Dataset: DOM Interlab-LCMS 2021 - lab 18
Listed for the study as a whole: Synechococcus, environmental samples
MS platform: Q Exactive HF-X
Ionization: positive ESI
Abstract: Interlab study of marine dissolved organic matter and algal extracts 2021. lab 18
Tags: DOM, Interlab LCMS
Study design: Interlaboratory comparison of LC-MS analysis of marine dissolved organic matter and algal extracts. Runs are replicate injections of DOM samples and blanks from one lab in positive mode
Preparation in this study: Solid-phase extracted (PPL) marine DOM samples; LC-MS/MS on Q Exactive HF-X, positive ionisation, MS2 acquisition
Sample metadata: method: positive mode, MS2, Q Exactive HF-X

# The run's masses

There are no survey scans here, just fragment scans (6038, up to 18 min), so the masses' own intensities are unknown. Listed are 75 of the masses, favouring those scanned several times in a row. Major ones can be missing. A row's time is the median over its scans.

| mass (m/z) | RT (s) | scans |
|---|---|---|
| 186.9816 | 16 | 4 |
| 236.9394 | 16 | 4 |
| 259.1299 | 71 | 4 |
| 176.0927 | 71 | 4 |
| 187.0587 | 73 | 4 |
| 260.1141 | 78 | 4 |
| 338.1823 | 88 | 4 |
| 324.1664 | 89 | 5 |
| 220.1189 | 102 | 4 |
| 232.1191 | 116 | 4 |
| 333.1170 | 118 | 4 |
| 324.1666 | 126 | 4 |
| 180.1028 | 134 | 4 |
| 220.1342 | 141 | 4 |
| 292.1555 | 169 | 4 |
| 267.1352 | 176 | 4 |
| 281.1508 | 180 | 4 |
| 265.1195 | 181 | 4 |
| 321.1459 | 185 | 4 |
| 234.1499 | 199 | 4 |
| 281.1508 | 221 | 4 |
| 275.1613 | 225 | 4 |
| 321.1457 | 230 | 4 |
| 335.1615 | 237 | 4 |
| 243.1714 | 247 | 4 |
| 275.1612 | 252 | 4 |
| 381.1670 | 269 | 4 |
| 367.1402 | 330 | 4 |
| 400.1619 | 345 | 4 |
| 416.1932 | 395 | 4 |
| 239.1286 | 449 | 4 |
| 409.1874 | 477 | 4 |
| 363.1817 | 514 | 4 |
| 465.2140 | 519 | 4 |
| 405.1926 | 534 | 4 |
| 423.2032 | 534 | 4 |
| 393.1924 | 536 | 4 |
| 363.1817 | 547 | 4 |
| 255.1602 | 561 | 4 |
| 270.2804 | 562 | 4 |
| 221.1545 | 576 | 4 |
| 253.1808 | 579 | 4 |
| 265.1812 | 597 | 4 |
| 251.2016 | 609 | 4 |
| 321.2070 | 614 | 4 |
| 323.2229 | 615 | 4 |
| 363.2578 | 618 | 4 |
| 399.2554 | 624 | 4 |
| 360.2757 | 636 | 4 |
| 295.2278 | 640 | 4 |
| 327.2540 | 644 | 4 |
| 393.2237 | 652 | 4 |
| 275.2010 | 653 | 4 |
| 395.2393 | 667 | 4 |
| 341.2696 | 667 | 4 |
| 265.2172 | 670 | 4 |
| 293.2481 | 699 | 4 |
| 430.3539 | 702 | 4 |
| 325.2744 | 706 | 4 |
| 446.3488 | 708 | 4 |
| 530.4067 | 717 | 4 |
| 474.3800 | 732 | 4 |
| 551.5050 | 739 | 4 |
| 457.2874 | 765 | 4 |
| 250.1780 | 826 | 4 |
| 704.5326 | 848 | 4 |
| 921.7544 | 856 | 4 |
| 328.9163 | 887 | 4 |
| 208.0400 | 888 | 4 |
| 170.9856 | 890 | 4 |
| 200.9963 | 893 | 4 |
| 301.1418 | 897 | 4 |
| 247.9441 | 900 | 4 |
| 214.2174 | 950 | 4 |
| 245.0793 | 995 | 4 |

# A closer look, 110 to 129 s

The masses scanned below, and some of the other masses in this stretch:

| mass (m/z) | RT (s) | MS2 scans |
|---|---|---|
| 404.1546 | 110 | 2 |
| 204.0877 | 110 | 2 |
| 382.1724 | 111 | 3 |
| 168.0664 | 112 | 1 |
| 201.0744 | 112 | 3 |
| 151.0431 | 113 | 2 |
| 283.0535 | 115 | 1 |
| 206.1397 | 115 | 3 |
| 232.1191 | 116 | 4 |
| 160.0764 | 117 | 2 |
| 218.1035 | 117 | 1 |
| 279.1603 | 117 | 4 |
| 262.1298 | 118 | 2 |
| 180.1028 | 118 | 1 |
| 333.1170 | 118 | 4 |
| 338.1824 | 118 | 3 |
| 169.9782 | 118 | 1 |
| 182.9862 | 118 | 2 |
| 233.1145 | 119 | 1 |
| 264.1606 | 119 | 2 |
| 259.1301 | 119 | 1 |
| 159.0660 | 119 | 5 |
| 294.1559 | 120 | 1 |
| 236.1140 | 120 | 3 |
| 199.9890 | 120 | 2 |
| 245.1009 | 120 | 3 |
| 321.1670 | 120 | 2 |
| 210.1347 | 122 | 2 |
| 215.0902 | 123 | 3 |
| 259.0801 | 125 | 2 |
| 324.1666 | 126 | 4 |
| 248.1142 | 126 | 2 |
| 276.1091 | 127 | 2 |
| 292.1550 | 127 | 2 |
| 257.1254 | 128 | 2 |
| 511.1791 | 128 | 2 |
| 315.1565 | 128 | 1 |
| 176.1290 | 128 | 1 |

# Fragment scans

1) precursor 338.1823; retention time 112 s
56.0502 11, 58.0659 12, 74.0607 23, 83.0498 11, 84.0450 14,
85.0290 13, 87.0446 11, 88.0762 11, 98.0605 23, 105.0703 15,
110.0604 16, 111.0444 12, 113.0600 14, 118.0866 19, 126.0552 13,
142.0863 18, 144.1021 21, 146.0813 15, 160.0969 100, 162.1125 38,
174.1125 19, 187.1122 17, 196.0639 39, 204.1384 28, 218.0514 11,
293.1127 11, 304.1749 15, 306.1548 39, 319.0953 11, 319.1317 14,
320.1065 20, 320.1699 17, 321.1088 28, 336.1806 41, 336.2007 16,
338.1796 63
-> C14H28NO8+; most likely C14H27NO8 as [M+H]+. No structure assigned. (p = 0.94). Class: Organooxygen compounds.
Peak formulas, by exact mass:
  338.1796: C14H28NO8+ precursor
  320.1699: C14H26NO7+ loss of H2O
  306.1548: C13H24NO7+ loss of CH4O
  204.1384: C13H18NO+
  187.1122: C13H15O+
  174.1125: C8H16NO3+
  162.1125: C7H16NO3+
  160.0969: C7H14NO3+
  146.0813: C6H12NO3+
  144.1021: C7H14NO2+
  142.0863: C7H12NO2+
  126.0552: C6H8NO2+
  118.0866: C5H12NO2+
  113.0600: C6H9O2+
  111.0444: C6H7O2+
  110.0604: C6H8NO+
  105.0703: C8H9+
  98.0605: C5H8NO+
  88.0762: C4H10NO+
  87.0446: C4H7O2+
  85.0290: C4H5O2+
  84.0450: C4H6NO+
  83.0498: C5H7O+
  74.0607: C3H8NO+
  58.0659: C3H8N+
  56.0502: C3H6N+

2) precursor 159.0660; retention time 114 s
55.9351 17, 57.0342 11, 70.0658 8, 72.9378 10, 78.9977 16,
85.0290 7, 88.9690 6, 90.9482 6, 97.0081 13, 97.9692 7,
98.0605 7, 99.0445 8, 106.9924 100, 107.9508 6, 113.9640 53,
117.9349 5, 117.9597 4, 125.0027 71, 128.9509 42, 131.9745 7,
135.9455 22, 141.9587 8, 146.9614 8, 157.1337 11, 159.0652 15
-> Ion formula probably C7H11O4+. Another ion of the same compound would help confirm this. Much of the strong signal is not assigned to this ion.

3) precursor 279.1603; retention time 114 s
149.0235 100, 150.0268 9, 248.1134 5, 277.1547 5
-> C16H23O4+; most likely C16H22O4 as [M+H]+. No structure assigned. (p = 0.98). Class: Benzene and substituted derivatives.
Structure candidates for C16H22O4 [M+H]+, most likely first:
  Dibutyl phthalate, CCCCOC(=O)c1ccccc1C(=O)OCCCC 24%
  Diisobutyl phthalate, CC(C)COC(=O)c1ccccc1C(=O)OCC(C)C 5%
  Butyl isobutyl phthalate, CCCCOC(=O)c1ccccc1C(=O)OCC(C)C 3%
  not listed 68%
Peak formulas, by exact mass:
  149.0235: C8H5O3+

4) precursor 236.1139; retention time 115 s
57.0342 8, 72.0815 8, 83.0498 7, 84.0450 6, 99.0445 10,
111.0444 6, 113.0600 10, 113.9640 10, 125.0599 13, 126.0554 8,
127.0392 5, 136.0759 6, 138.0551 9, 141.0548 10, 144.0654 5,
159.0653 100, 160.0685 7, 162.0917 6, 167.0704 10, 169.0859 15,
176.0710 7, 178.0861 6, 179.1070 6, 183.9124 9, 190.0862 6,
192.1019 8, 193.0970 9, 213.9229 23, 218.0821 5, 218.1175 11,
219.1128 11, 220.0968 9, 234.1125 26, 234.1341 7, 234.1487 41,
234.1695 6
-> Ion formula probably C9H18NO6+. This scan alone may not settle the call.

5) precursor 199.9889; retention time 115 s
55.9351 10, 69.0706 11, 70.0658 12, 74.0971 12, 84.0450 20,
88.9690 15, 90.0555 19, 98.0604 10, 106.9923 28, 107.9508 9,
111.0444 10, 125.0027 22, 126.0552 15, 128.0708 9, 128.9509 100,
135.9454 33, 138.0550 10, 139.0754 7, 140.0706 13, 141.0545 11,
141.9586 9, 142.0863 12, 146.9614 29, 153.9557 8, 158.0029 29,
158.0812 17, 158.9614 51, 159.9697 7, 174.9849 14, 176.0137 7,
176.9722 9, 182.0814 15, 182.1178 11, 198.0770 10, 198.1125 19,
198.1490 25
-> Likely iron adduct ion: FeC5H8N2O3+. This scan alone may not settle the call. (p = 0.92)

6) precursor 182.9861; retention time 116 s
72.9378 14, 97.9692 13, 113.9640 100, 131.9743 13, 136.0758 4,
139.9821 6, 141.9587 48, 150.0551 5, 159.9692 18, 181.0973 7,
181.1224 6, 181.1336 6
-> Reads as inorganic or metal-containing ion. (p = 0.80)

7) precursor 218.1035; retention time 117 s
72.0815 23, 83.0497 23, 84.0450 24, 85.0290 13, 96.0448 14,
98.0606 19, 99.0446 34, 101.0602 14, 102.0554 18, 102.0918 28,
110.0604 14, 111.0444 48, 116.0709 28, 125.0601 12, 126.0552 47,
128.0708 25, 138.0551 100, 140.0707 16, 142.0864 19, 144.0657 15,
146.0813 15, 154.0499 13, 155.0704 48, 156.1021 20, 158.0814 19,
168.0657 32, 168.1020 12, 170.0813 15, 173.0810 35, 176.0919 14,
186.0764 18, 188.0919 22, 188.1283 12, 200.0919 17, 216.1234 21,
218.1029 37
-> Ion formula C9H16NO5+; adduct and structure open. (p = 1.00).
Peak formulas, by exact mass:
  218.1029: C9H16NO5+ precursor
  200.0919: C9H14NO4+ loss of H2O
  188.0919: C8H14NO4+ loss of CH2O
  186.0764: C8H12NO4+ loss of CH4O
  176.0919: C7H14NO4+ loss of C2H2O
  173.0810: C8H13O4+ loss of CH3NO
  170.0813: C8H12NO3+ loss of CH4O2
  168.0657: C8H10NO3+
  158.0814: C7H12NO3+ loss of C2H4O2
  156.1021: C8H14NO2+ loss of CH2O3
  155.0704: C8H11O3+ loss of CH5NO2
  154.0499: C7H8NO3+
  146.0813: C6H12NO3+ loss of C3H4O2
  144.0657: C6H10NO3+ loss of C3H6O2
  142.0864: C7H12NO2+ loss of C2H4O3
  140.0707: C7H10NO2+ loss of C2H6O3
  138.0551: C7H8NO2+
  128.0708: C6H10NO2+ loss of C3H6O3
  126.0552: C6H8NO2+ loss of C3H8O3
  125.0601: C7H9O2+ loss of C2H7NO3
  116.0709: C5H10NO2+
  111.0444: C6H7O2+
  110.0604: C6H8NO+
  102.0918: C5H12NO+
  102.0554: C4H8NO2+
  101.0602: C5H9O2+
  99.0446: C5H7O2+
  98.0606: C5H8NO+
  96.0448: C5H6NO+
  85.0290: C4H5O2+
  84.0450: C4H6NO+
  83.0497: C5H7O+
  72.0815: C4H10N+

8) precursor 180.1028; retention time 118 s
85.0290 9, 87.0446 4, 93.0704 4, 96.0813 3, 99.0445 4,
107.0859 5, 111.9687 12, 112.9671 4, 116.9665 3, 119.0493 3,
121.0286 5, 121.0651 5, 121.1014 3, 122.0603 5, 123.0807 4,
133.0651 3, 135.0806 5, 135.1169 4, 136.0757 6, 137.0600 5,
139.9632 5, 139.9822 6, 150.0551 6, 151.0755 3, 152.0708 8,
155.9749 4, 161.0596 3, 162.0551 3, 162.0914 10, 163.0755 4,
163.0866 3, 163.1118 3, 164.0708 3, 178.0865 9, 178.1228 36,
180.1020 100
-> Ion formula C10H14NO2+; adduct and structure open. (p = 0.99).
Peak formulas, by exact mass:
  180.1020: C10H14NO2+ precursor
  164.0708: C9H10NO2+ loss of CH4
  163.0755: C10H11O2+ loss of NH3
  162.0914: C10H12NO+ loss of H2O
  152.0708: C8H10NO2+ loss of C2H4
  151.0755: C9H11O2+ loss of CH3N
  150.0551: C8H8NO2+ loss of C2H6
  137.0600: C8H9O2+ loss of C2H5N
  136.0757: C8H10NO+ loss of C2H4O
  135.0806: C9H11O+ loss of CH3NO
  133.0651: C9H9O+ loss of CH5NO
  123.0807: C8H11O+ loss of C2H3NO
  122.0603: C7H8NO+ loss of C3H6O
  121.1014: C9H13+ loss of CHNO2
  121.0651: C8H9O+ loss of C2H5NO
  121.0286: C7H5O2+ loss of C3H9N
  119.0493: C8H7O+ loss of C2H7NO
  107.0859: C8H11+ loss of C2H3NO2
  99.0445: C5H7O2+ loss of C5H7N
  96.0813: C6H10N+ loss of C4H4O2
  93.0704: C7H9+ loss of C3H5NO2
  87.0446: C4H7O2+ loss of C6H7N
  85.0290: C4H5O2+ loss of C6H9N

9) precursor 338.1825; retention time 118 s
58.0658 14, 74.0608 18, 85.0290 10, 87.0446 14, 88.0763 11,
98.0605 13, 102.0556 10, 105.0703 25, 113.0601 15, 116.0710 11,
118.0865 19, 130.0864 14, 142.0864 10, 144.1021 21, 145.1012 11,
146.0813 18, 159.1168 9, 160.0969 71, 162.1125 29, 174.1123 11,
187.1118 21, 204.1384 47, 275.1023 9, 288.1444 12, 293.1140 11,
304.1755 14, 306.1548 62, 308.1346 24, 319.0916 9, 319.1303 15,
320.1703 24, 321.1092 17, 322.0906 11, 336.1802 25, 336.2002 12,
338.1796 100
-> C14H28NO8+; most likely C14H27NO8 as [M+H]+. No structure assigned. (p = 0.96). Class: Organooxygen compounds.
Peak formulas, by exact mass:
  338.1796: C14H28NO8+ precursor
  320.1703: C14H26NO7+ loss of H2O
  308.1346: C12H22NO8+ loss of C2H6
  306.1548: C13H24NO7+ loss of CH4O
  288.1444: C13H22NO6+
  204.1384: C13H18NO+
  187.1118: C13H15O+
  174.1123: C8H16NO3+
  162.1125: C7H16NO3+
  160.0969: C7H14NO3+
  159.1168: C12H15+
  146.0813: C6H12NO3+
  145.1012: C11H13+
  144.1021: C7H14NO2+
  142.0864: C7H12NO2+
  130.0864: C6H12NO2+
  118.0865: C5H12NO2+
  116.0710: C5H10NO2+
  113.0601: C6H9O2+
  105.0703: C8H9+
  102.0556: C4H8NO2+
  98.0605: C5H8NO+
  88.0763: C4H10NO+
  87.0446: C4H7O2+
  85.0290: C4H5O2+
  74.0608: C3H8NO+
  58.0658: C3H8N+

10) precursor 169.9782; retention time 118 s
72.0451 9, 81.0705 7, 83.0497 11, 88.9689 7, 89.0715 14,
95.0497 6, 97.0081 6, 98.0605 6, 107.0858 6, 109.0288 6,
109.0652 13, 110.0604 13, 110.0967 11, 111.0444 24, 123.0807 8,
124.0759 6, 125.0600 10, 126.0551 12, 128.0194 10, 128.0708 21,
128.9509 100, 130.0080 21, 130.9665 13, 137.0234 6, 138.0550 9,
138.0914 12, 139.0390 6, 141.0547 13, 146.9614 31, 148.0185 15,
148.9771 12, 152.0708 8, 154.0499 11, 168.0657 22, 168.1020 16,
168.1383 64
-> Likely iron adduct ion: FeC4H6N2O2+. This scan alone may not settle the call. (p = 0.95)

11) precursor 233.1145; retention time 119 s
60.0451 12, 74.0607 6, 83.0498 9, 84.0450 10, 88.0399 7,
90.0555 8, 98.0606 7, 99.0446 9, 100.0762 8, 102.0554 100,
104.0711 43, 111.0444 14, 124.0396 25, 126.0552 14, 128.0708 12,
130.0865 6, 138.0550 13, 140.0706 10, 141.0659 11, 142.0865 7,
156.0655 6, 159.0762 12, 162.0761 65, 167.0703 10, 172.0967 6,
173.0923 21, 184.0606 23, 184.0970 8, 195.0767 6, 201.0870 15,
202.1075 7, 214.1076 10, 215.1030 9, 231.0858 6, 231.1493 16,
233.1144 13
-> C9H17N2O5+; most likely C9H16N2O5 as [M+H]+. No structure assigned. (p = 0.94). Class: Carboxylic acids and derivatives.
Peak formulas, by exact mass:
  233.1144: C9H17N2O5+ precursor
  215.1030: C9H15N2O4+ loss of H2O
  201.0870: C8H13N2O4+ loss of CH4O
  184.0606: C8H10NO4+
  173.0923: C7H13N2O3+ loss of C2H4O2
  172.0967: C8H14NO3+ loss of CH3NO2
  162.0761: C6H12NO4+ loss of C3H5NO
  159.0762: C6H11N2O3+ loss of C3H6O2
  156.0655: C7H10NO3+ loss of C2H7NO2
  142.0865: C7H12NO2+ loss of C2H5NO3
  141.0659: C6H9N2O2+ loss of C3H8O3
  140.0706: C7H10NO2+ loss of C2H7NO3
  138.0550: C7H8NO2+
  130.0865: C6H12NO2+
  128.0708: C6H10NO2+
  126.0552: C6H8NO2+
  124.0396: C6H6NO2+
  111.0444: C6H7O2+
  104.0711: C4H10NO2+
  102.0554: C4H8NO2+
  100.0762: C5H10NO+
  99.0446: C5H7O2+
  98.0606: C5H8NO+
  90.0555: C3H8NO2+
  88.0399: C3H6NO2+
  84.0450: C4H6NO+
  83.0498: C5H7O+
  74.0607: C3H8NO+
  60.0451: C2H6NO+

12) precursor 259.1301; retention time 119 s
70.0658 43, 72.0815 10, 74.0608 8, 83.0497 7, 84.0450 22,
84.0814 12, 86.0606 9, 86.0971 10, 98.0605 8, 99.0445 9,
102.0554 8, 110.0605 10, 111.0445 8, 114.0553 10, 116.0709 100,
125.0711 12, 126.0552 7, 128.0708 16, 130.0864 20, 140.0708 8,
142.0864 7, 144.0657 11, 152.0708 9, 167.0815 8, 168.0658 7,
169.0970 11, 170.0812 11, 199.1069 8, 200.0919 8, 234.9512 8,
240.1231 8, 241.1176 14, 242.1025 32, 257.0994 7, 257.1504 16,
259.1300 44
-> C11H19N2O5+; most likely C11H18N2O5 as [M+H]+. No structure assigned. (p = 0.94). Class: Carboxylic acids and derivatives.
Peak formulas, by exact mass:
  259.1300: C11H19N2O5+ precursor
  242.1025: C11H16NO5+ loss of NH3
  241.1176: C11H17N2O4+ loss of H2O
  200.0919: C9H14NO4+ loss of C2H5NO
  199.1069: C9H15N2O3+ loss of C2H4O2
  170.0812: C8H12NO3+ loss of C3H7NO2
  169.0970: C8H13N2O2+ loss of C3H6O3
  168.0658: C8H10NO3+ loss of C3H9NO2
  167.0815: C8H11N2O2+ loss of C3H8O3
  152.0708: C8H10NO2+
  144.0657: C6H10NO3+
  142.0864: C7H12NO2+
  140.0708: C7H10NO2+
  130.0864: C6H12NO2+
  128.0708: C6H10NO2+
  126.0552: C6H8NO2+
  125.0711: C6H9N2O+
  116.0709: C5H10NO2+
  114.0553: C5H8NO2+
  111.0445: C6H7O2+
  110.0605: C6H8NO+
  102.0554: C4H8NO2+
  99.0445: C5H7O2+
  98.0605: C5H8NO+
  86.0971: C5H12N+
  86.0606: C4H8NO+
  84.0814: C5H10N+
  84.0450: C4H6NO+
  83.0497: C5H7O+
  74.0608: C3H8NO+
  72.0815: C4H10N+
  70.0658: C4H8N+

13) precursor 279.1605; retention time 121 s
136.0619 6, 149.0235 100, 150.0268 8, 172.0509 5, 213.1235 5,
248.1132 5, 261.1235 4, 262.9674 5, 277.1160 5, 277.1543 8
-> C16H23O4+; most likely C16H22O4 as [M+H]+. No structure assigned. (p = 0.96). Class: Benzene and substituted derivatives.
Structure candidates for C16H22O4 [M+H]+, most likely first:
  Dibutyl phthalate, CCCCOC(=O)c1ccccc1C(=O)OCCCC 24%
  Butyl isobutyl phthalate, CCCCOC(=O)c1ccccc1C(=O)OCC(C)C 17%
  Octyl hydrogen phthalate, CCCCCCCCOC(=O)c1ccccc1C(=O)O 4%
  Diisobutyl phthalate, CC(C)COC(=O)c1ccccc1C(=O)OCC(C)C 3%
  not listed 52%
Peak formulas, by exact mass:
  149.0235: C8H5O3+

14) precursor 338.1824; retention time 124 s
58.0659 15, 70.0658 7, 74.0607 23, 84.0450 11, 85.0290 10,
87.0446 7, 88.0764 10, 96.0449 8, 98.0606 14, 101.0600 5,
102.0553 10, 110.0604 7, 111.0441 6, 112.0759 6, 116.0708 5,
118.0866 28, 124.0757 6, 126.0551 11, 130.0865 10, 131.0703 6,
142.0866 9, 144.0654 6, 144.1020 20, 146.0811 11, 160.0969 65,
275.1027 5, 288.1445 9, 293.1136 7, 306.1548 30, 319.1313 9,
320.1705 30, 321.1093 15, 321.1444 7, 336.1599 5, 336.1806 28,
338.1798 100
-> Ion formula C14H28NO8+; adduct and structure open. (p = 1.00). Class: Organooxygen compounds.
Peak formulas, by exact mass:
  338.1798: C14H28NO8+ precursor
  320.1705: C14H26NO7+ loss of H2O
  306.1548: C13H24NO7+ loss of CH4O
  288.1445: C13H22NO6+
  160.0969: C7H14NO3+
  146.0811: C6H12NO3+
  144.1020: C7H14NO2+
  144.0654: C6H10NO3+
  142.0866: C7H12NO2+
  131.0703: C6H11O3+
  130.0865: C6H12NO2+
  126.0551: C6H8NO2+
  124.0757: C7H10NO+
  118.0866: C5H12NO2+
  116.0708: C5H10NO2+
  112.0759: C6H10NO+
  111.0441: C6H7O2+
  110.0604: C6H8NO+
  102.0553: C4H8NO2+
  101.0600: C5H9O2+
  98.0606: C5H8NO+
  96.0449: C5H6NO+
  88.0764: C4H10NO+
  87.0446: C4H7O2+
  85.0290: C4H5O2+
  84.0450: C4H6NO+
  74.0607: C3H8NO+
  70.0658: C4H8N+
  58.0659: C3H8N+

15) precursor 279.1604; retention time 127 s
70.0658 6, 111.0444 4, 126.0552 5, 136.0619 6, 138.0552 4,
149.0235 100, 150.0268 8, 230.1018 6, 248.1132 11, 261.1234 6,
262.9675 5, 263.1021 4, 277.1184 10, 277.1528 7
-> C16H23O4+; most likely C16H22O4 as [M+H]+. No structure assigned. (p = 0.97). Class: Benzene and substituted derivatives.
Structure candidates for C16H22O4 [M+H]+, most likely first:
  Dibutyl phthalate, CCCCOC(=O)c1ccccc1C(=O)OCCCC 24%
  Diisobutyl phthalate, CC(C)COC(=O)c1ccccc1C(=O)OCC(C)C 5%
  Butyl isobutyl phthalate, CCCCOC(=O)c1ccccc1C(=O)OCC(C)C 3%
  not listed 68%
Peak formulas, by exact mass:
  149.0235: C8H5O3+
  111.0444: C6H7O2+

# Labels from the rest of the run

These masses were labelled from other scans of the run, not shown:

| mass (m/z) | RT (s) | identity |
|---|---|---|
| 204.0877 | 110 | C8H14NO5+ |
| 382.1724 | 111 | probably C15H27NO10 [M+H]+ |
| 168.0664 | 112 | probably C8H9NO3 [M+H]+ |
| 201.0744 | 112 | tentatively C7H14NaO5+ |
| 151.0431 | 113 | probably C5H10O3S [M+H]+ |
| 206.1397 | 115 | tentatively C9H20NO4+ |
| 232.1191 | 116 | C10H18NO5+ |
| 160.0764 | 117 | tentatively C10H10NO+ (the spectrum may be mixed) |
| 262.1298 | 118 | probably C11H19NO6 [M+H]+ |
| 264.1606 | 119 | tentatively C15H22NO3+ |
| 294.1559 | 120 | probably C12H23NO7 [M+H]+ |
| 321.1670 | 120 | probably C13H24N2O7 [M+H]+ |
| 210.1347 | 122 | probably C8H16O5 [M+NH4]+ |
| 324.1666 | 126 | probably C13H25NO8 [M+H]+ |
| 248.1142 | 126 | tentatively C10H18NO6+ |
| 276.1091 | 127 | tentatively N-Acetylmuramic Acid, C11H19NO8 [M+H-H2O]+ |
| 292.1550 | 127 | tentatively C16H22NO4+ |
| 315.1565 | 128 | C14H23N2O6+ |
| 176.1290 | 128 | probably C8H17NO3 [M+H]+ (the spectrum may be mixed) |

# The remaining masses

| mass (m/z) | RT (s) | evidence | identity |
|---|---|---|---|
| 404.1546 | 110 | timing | probably [M+Na]+ of the molecule that gives 382.1724 (C15H27NO10) |
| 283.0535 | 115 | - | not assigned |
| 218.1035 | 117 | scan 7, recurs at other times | C9H16NO5+ (perhaps background, or a peak's tail) |
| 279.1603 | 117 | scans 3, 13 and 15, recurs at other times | probably C16H22O4 [M+H]+ (perhaps background, or a peak's tail) |
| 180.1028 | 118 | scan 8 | C10H14NO2+ |
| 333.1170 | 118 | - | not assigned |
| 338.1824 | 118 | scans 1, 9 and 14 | probably C14H27NO8 [M+H]+ |
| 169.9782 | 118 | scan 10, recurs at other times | probably an iron adduct ion (perhaps background, or a peak's tail) |
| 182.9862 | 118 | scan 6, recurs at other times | probably an inorganic or metal-containing ion (perhaps background, or a peak's tail) |
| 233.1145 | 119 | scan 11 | probably C9H16N2O5 [M+H]+ |
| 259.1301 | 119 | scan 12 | probably C11H18N2O5 [M+H]+ |
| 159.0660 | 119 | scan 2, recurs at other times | tentatively C7H11O4+ (the spectrum may be mixed) (perhaps background, or a peak's tail) |
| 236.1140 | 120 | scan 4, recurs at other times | tentatively C9H18NO6+ (perhaps background, or a peak's tail) |
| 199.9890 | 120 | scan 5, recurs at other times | probably an iron adduct ion (perhaps background, or a peak's tail) |
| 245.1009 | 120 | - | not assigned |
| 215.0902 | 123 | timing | probably [M+Na]+ of the molecule that gives 210.1347 (C8H16O5) |
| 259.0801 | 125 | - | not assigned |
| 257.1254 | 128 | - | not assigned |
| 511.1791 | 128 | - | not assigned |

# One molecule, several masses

- At 111 s, 2 masses probably come from one molecule, C15H27NO10: 382.1724 [M+H]+ and 404.1546 [M+Na]+.
- At 122 s, 2 masses probably come from one molecule, C8H16O5: 210.1347 [M+NH4]+ and 215.0902 [M+Na]+.